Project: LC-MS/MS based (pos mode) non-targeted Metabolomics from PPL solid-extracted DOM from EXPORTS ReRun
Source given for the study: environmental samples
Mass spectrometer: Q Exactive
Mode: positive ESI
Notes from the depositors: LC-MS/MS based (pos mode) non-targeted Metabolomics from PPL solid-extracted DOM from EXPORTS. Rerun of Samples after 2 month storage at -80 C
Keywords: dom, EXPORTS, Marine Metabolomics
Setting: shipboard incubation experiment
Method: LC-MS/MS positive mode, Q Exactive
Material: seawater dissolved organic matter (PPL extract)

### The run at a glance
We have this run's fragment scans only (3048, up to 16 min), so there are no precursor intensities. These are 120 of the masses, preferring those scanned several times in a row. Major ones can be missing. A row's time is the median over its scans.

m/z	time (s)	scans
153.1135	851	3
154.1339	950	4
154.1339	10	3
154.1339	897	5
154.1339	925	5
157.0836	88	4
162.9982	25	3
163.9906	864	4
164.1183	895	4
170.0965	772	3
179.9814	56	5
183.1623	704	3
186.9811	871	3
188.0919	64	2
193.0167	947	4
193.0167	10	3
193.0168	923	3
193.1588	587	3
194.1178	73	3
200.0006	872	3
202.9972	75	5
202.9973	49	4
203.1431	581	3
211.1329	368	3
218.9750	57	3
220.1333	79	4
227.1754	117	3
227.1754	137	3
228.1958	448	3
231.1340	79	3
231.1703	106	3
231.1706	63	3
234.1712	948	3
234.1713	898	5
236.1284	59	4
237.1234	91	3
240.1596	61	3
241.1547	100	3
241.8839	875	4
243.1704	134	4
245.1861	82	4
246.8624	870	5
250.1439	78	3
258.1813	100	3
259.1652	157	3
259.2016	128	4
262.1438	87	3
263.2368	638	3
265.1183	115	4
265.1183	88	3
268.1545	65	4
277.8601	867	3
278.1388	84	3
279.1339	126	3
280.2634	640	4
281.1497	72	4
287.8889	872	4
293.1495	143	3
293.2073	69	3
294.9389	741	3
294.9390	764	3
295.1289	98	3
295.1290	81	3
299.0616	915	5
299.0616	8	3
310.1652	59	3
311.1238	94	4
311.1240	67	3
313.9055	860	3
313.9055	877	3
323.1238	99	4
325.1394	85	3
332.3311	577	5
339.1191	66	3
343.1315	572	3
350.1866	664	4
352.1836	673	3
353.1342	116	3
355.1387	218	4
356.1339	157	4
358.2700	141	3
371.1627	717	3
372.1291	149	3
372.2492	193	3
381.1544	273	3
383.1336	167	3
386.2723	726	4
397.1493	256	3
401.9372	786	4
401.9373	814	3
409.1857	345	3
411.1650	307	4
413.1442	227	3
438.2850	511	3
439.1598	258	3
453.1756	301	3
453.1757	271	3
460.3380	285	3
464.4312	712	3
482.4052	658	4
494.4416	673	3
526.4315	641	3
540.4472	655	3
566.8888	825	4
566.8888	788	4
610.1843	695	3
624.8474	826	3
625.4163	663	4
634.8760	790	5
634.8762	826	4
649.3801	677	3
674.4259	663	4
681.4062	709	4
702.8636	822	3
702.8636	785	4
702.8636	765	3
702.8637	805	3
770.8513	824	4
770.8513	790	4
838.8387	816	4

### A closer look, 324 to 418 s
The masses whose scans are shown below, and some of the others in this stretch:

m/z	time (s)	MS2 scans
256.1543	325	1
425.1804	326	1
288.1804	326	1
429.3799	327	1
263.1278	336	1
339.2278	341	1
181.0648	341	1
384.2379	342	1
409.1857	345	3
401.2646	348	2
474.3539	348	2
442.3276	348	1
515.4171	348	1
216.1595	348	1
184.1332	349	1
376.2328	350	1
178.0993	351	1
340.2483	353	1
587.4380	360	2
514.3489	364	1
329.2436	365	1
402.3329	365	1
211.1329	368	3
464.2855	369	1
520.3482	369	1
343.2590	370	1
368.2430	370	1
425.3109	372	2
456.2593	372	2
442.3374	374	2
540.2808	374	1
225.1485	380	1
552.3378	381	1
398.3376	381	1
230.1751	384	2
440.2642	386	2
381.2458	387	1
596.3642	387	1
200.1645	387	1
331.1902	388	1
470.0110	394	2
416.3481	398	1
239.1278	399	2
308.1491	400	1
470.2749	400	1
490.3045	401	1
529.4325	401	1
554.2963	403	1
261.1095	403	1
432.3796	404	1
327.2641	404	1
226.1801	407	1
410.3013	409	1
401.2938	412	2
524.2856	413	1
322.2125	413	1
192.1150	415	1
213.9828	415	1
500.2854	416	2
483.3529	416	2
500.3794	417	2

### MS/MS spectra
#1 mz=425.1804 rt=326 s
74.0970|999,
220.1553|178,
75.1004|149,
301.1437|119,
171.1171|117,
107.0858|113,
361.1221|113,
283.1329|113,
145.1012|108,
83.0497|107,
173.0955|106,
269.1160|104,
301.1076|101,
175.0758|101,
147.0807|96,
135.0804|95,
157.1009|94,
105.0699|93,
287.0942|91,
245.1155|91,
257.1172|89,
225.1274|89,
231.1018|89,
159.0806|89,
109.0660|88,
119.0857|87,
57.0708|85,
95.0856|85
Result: Tentative composition C21H29O9+. This scan alone may not settle the call. Much of the strong signal is not assigned to this ion.

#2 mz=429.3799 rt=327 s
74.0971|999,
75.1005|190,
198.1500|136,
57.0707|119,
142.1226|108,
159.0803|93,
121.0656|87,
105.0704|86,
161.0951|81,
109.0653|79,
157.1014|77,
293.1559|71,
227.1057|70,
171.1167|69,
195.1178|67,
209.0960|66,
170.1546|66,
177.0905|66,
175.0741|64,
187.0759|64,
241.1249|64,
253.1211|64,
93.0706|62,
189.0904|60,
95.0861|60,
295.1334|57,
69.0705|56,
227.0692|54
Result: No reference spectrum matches. No formula scored well. Small ions: 170.1546 C10H20NO+, 157.1014 C12H13+, 142.1226 C8H16NO+, 109.0653 C7H9O+, 105.0704 C8H9+.

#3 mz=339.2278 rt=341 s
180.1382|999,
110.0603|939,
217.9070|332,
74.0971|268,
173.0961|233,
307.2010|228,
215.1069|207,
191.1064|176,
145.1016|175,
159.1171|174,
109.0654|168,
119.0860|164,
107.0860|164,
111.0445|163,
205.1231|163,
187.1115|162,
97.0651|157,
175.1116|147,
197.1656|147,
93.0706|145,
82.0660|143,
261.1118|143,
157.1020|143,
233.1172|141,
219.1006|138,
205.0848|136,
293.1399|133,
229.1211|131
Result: Tentative composition C18H31N2O4+. This ion alone may not settle the call. Confidence 0.89.

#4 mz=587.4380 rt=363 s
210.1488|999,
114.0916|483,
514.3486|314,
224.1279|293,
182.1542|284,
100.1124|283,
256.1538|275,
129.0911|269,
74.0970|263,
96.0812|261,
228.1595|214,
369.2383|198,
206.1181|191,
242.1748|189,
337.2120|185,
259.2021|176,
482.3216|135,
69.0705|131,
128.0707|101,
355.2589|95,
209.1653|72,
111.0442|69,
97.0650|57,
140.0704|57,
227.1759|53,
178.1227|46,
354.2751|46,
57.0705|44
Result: Peaks explained: 210.1488 C12H20NO2+, 114.0916 C6H12NO+. Likely formula C30H55N3O7 ([M+NH4]+, ion C30H59N4O7+). Confidence 0.80.

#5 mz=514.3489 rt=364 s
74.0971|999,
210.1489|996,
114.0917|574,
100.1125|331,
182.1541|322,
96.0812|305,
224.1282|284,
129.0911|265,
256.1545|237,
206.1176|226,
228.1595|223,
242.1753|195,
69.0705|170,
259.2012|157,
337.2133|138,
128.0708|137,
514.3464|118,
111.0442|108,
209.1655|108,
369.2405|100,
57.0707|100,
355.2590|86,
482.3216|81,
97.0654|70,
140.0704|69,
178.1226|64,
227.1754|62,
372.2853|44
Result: Fragments: 210.1489 C12H20NO2+, 114.0917 C6H12NO+, 100.1125 C6H14N+, 74.0971 C4H12N+. Tentatively COC(=O)CCCCCNC(=O)CCCCCNC(=O)CCCCCNC(=O)CCCCC(=O)OC or a related isomer (C26H47N3O7, [M+H]+). Confidence 0.52.
Possible structures for C26H47N3O7 [M+H]+ (probability): COC(=O)CCCCCNC(=O)CCCCCNC(=O)CCCCCNC(=O)CCCCC(=O)OC (0.35) | not listed (0.65)

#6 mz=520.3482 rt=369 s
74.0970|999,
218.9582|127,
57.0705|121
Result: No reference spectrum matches. Ranked ion formulas (unconfirmed): C26H50NO9+ 0.61. Assuming C26H50NO9+: assigned product ions: 74.0970 C4H12N+, 57.0705 C4H9+.

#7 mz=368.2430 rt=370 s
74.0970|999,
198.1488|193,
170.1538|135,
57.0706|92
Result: Peaks explained: 198.1488 C11H20NO2+, 170.1538 C10H20NO+, 74.0970 C4H12N+. Tentative composition C20H34NO5+. Confidence 0.62.

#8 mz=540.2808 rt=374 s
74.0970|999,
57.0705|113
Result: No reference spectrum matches. Ranked ion formulas (unconfirmed): C27H42NO10+ 0.64. Small ions: 74.0970 C4H12N+, 57.0705 C4H9+.

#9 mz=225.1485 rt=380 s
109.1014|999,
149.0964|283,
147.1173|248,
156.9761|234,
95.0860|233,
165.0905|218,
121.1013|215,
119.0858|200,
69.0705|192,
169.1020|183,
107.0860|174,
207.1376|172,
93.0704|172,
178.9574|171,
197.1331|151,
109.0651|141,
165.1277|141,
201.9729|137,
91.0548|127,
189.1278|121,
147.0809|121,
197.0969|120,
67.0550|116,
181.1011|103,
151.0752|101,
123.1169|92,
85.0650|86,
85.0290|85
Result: Likely formula C13H20O3 ([M+H]+, ion C13H21O3+). Confidence 0.83.

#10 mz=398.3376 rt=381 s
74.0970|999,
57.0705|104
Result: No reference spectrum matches. Ranked ion formulas (unconfirmed): C22H44N3O3+ 0.40. Small ions: 74.0970 C4H12N+.

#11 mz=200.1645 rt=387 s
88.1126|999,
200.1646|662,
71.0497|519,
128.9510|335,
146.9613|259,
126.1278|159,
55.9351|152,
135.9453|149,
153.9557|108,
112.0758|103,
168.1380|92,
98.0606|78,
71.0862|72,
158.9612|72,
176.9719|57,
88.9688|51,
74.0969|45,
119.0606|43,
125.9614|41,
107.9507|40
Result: Likely formula C11H21NO2 ([M+H]+, ion C11H22NO2+). This scan alone may not settle the call. Confidence 0.84.

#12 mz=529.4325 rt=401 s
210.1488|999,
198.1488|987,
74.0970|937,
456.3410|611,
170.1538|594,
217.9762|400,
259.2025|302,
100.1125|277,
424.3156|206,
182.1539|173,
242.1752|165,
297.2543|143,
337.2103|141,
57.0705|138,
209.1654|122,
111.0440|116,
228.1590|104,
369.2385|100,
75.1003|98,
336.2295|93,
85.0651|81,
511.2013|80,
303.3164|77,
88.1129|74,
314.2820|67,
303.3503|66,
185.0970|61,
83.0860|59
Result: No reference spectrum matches. Ranked ion formulas (unconfirmed): C28H57N4O5+ 0.20. Small ions: 111.0440 C6H7O2+, 100.1125 C6H14N+, 85.0651 C5H9O+, 83.0860 C6H11+, 74.0970 C4H12N+.

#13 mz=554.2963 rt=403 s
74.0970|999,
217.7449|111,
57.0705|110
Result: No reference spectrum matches. Ranked ion formulas (unconfirmed): C28H44NO10+ 0.30. Small ions: 74.0970 C4H12N+.

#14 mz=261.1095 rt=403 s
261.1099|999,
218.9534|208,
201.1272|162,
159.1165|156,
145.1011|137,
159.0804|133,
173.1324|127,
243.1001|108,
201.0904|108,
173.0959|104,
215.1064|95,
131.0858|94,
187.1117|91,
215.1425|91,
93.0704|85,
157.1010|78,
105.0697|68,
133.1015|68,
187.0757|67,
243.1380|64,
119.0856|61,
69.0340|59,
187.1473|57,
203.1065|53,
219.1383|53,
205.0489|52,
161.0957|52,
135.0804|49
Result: Peaks explained: 159.1165 C12H15+, 145.1011 C11H13+. Likely formula C13H18O4 ([M+Na]+, ion C13H18NaO4+). Confidence 0.85.

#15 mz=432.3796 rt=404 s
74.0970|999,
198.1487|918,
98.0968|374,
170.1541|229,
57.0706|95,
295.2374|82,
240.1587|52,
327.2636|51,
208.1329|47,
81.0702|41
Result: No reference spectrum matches. No formula scored well. Small ions: 170.1541 C10H20NO+, 98.0968 C6H12N+, 74.0970 C4H12N+.

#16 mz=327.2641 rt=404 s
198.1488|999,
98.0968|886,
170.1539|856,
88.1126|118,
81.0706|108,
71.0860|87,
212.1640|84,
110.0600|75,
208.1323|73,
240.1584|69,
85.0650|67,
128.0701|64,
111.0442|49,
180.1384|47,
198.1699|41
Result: Fragments: 198.1488 C11H20NO2+, 170.1539 C10H20NO+, 98.0968 C6H12N+, 88.1126 C5H14N+, 81.0706 C6H9+, 71.0860 C5H11+. Likely formula C18H34N2O3 ([M+H]+, ion C18H35N2O3+). Confidence 0.87.

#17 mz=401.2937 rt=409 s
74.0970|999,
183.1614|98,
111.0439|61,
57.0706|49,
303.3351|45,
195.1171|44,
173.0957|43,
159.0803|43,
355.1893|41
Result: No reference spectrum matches. No formula scored well. Small ions: 111.0439 C6H7O2+, 74.0970 C4H12N+.

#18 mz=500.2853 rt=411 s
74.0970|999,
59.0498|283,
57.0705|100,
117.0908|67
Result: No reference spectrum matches. Ranked ion formulas (unconfirmed): C25H42NO9+ 0.29. Small ions: 117.0908 C6H13O2+, 74.0970 C4H12N+.

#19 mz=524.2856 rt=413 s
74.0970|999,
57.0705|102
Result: Tentative composition C27H42NO9+. This scan alone may not settle the call. Confidence 0.83.

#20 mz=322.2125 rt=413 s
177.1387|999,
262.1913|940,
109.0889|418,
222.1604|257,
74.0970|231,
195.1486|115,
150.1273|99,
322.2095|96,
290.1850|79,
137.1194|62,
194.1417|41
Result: Peaks explained: 262.1913 C15H24N3O+, 222.1604 C12H20N3O+, 177.1387 C11H17N2+. Tentative composition C17H28N3O3+. Confidence 0.71.

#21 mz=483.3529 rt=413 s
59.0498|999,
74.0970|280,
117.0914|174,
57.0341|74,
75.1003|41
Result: Assigned ions: 117.0914 C6H13O2+, 59.0498 C3H7O+, 57.0341 C3H5O+. Likely PPG (8), CC(O)COC(C)COC(C)COC(C)COC(C)COC(C)COC(C)COC(C)CO or a close isomer (C24H50O9, [M+H]+). Confidence 0.78. Likely class: Organooxygen compounds.
Possible structures for C24H50O9 [M+H]+ (probability): PPG (8), CC(O)COC(C)COC(C)COC(C)COC(C)COC(C)COC(C)COC(C)CO (0.43) | CC(O)COC(C)COC(C)COC(C)COCC(C)OCC(C)OCC(C)OCC(C)O (0.06) | not listed (0.51)

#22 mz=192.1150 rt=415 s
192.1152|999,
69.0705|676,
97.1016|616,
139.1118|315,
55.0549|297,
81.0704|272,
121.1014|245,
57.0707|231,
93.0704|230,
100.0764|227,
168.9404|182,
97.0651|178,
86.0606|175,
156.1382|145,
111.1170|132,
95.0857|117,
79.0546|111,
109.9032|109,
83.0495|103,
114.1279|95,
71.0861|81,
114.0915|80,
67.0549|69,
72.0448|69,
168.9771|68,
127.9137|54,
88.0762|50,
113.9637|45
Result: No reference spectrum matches. No formula scored well. Precursor loses HCl to 156.1382. Small ions: 139.1118 C9H15O+, 121.1014 C9H13+, 97.1016 C7H13+, 81.0704 C6H9+, 69.0705 C5H9+.

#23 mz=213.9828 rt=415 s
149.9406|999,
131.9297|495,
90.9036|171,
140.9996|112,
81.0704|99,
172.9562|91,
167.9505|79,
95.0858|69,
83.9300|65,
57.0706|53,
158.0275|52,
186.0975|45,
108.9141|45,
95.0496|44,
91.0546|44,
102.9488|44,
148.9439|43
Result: Likely inorganic or metal-containing ion. This scan alone may not settle the call. Confidence 0.78.

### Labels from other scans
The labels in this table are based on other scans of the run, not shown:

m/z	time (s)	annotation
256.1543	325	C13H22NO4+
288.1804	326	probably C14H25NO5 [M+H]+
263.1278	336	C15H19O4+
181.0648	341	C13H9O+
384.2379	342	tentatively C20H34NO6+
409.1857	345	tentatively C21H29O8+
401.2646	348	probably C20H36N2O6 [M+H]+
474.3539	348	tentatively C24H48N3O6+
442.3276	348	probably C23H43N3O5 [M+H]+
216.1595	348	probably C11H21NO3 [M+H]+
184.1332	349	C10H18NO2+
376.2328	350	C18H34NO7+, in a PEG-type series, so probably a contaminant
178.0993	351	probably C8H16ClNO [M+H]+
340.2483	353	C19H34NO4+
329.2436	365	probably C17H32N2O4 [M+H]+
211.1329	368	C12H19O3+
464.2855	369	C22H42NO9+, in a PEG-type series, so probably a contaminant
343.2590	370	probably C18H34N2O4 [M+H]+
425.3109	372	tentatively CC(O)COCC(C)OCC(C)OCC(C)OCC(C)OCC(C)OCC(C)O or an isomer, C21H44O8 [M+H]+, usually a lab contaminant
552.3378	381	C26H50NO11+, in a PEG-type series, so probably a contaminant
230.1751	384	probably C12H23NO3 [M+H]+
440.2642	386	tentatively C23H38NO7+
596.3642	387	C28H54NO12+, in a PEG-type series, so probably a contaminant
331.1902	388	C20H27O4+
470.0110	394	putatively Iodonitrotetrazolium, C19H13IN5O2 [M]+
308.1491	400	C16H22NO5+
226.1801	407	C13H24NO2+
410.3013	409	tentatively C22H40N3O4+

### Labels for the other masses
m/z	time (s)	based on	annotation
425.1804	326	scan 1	tentatively C21H29O9+ (the spectrum may be mixed)
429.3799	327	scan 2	no label
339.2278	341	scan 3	tentatively C18H31N2O4+
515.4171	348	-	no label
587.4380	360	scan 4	probably C30H55N3O7 [M+NH4]+
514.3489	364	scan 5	tentatively COC(=O)CCCCCNC(=O)CCCCCNC(=O)CCCCCNC(=O)CCCCC(=O)OC or an isomer, C26H47N3O7 [M+H]+, usually a lab contaminant
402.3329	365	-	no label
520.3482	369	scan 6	no label
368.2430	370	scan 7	tentatively C20H34NO5+
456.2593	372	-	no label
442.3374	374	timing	probably [M+NH4]+ of the molecule that gives 425.3109 (tentatively CC(O)COCC(C)OCC(C)OCC(C)OCC(C)OCC(C)OCC(C)O or an isomer), usually a lab contaminant
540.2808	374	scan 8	no label
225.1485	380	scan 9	probably C13H20O3 [M+H]+
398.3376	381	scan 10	no label
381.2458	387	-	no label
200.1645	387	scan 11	probably C11H21NO2 [M+H]+
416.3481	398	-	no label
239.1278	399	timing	probably [M+H]+ of the molecule that gives 261.1095 (C13H18O4)
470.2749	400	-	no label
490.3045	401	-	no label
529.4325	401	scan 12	no label
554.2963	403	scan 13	no label
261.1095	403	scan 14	probably C13H18O4 [M+Na]+
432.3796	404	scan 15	no label
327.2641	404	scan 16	probably C18H34N2O3 [M+H]+
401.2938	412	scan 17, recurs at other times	no label (perhaps background, or a peak's tail)
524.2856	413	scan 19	tentatively C27H42NO9+
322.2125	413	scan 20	tentatively C17H28N3O3+
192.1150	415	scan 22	no label
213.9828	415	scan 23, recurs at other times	probably an inorganic or metal-containing ion (perhaps background, or a peak's tail)
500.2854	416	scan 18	no label
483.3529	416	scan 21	likely PPG (8) or an isomer, C24H50O9 [M+H]+, usually a lab contaminant
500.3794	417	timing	probably [M+NH4]+ of the molecule that gives 483.3529 (likely PPG (8) or an isomer), usually a lab contaminant

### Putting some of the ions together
- At 372 s, 2 masses probably come from one molecule, tentatively CC(O)COCC(C)OCC(C)OCC(C)OCC(C)OCC(C)OCC(C)O or an isomer (C21H44O8), usually a lab contaminant: 425.3109 [M+H]+ and 442.3374 [M+NH4]+.
- At 403 s, 2 masses probably come from one molecule, C13H18O4: 261.1095 [M+Na]+ and 239.1278 [M+H]+.
- At 416 s, 2 masses probably come from one molecule, likely PPG (8) or an isomer (C24H50O9), usually a lab contaminant: 483.3529 [M+H]+ and 500.3794 [M+NH4]+.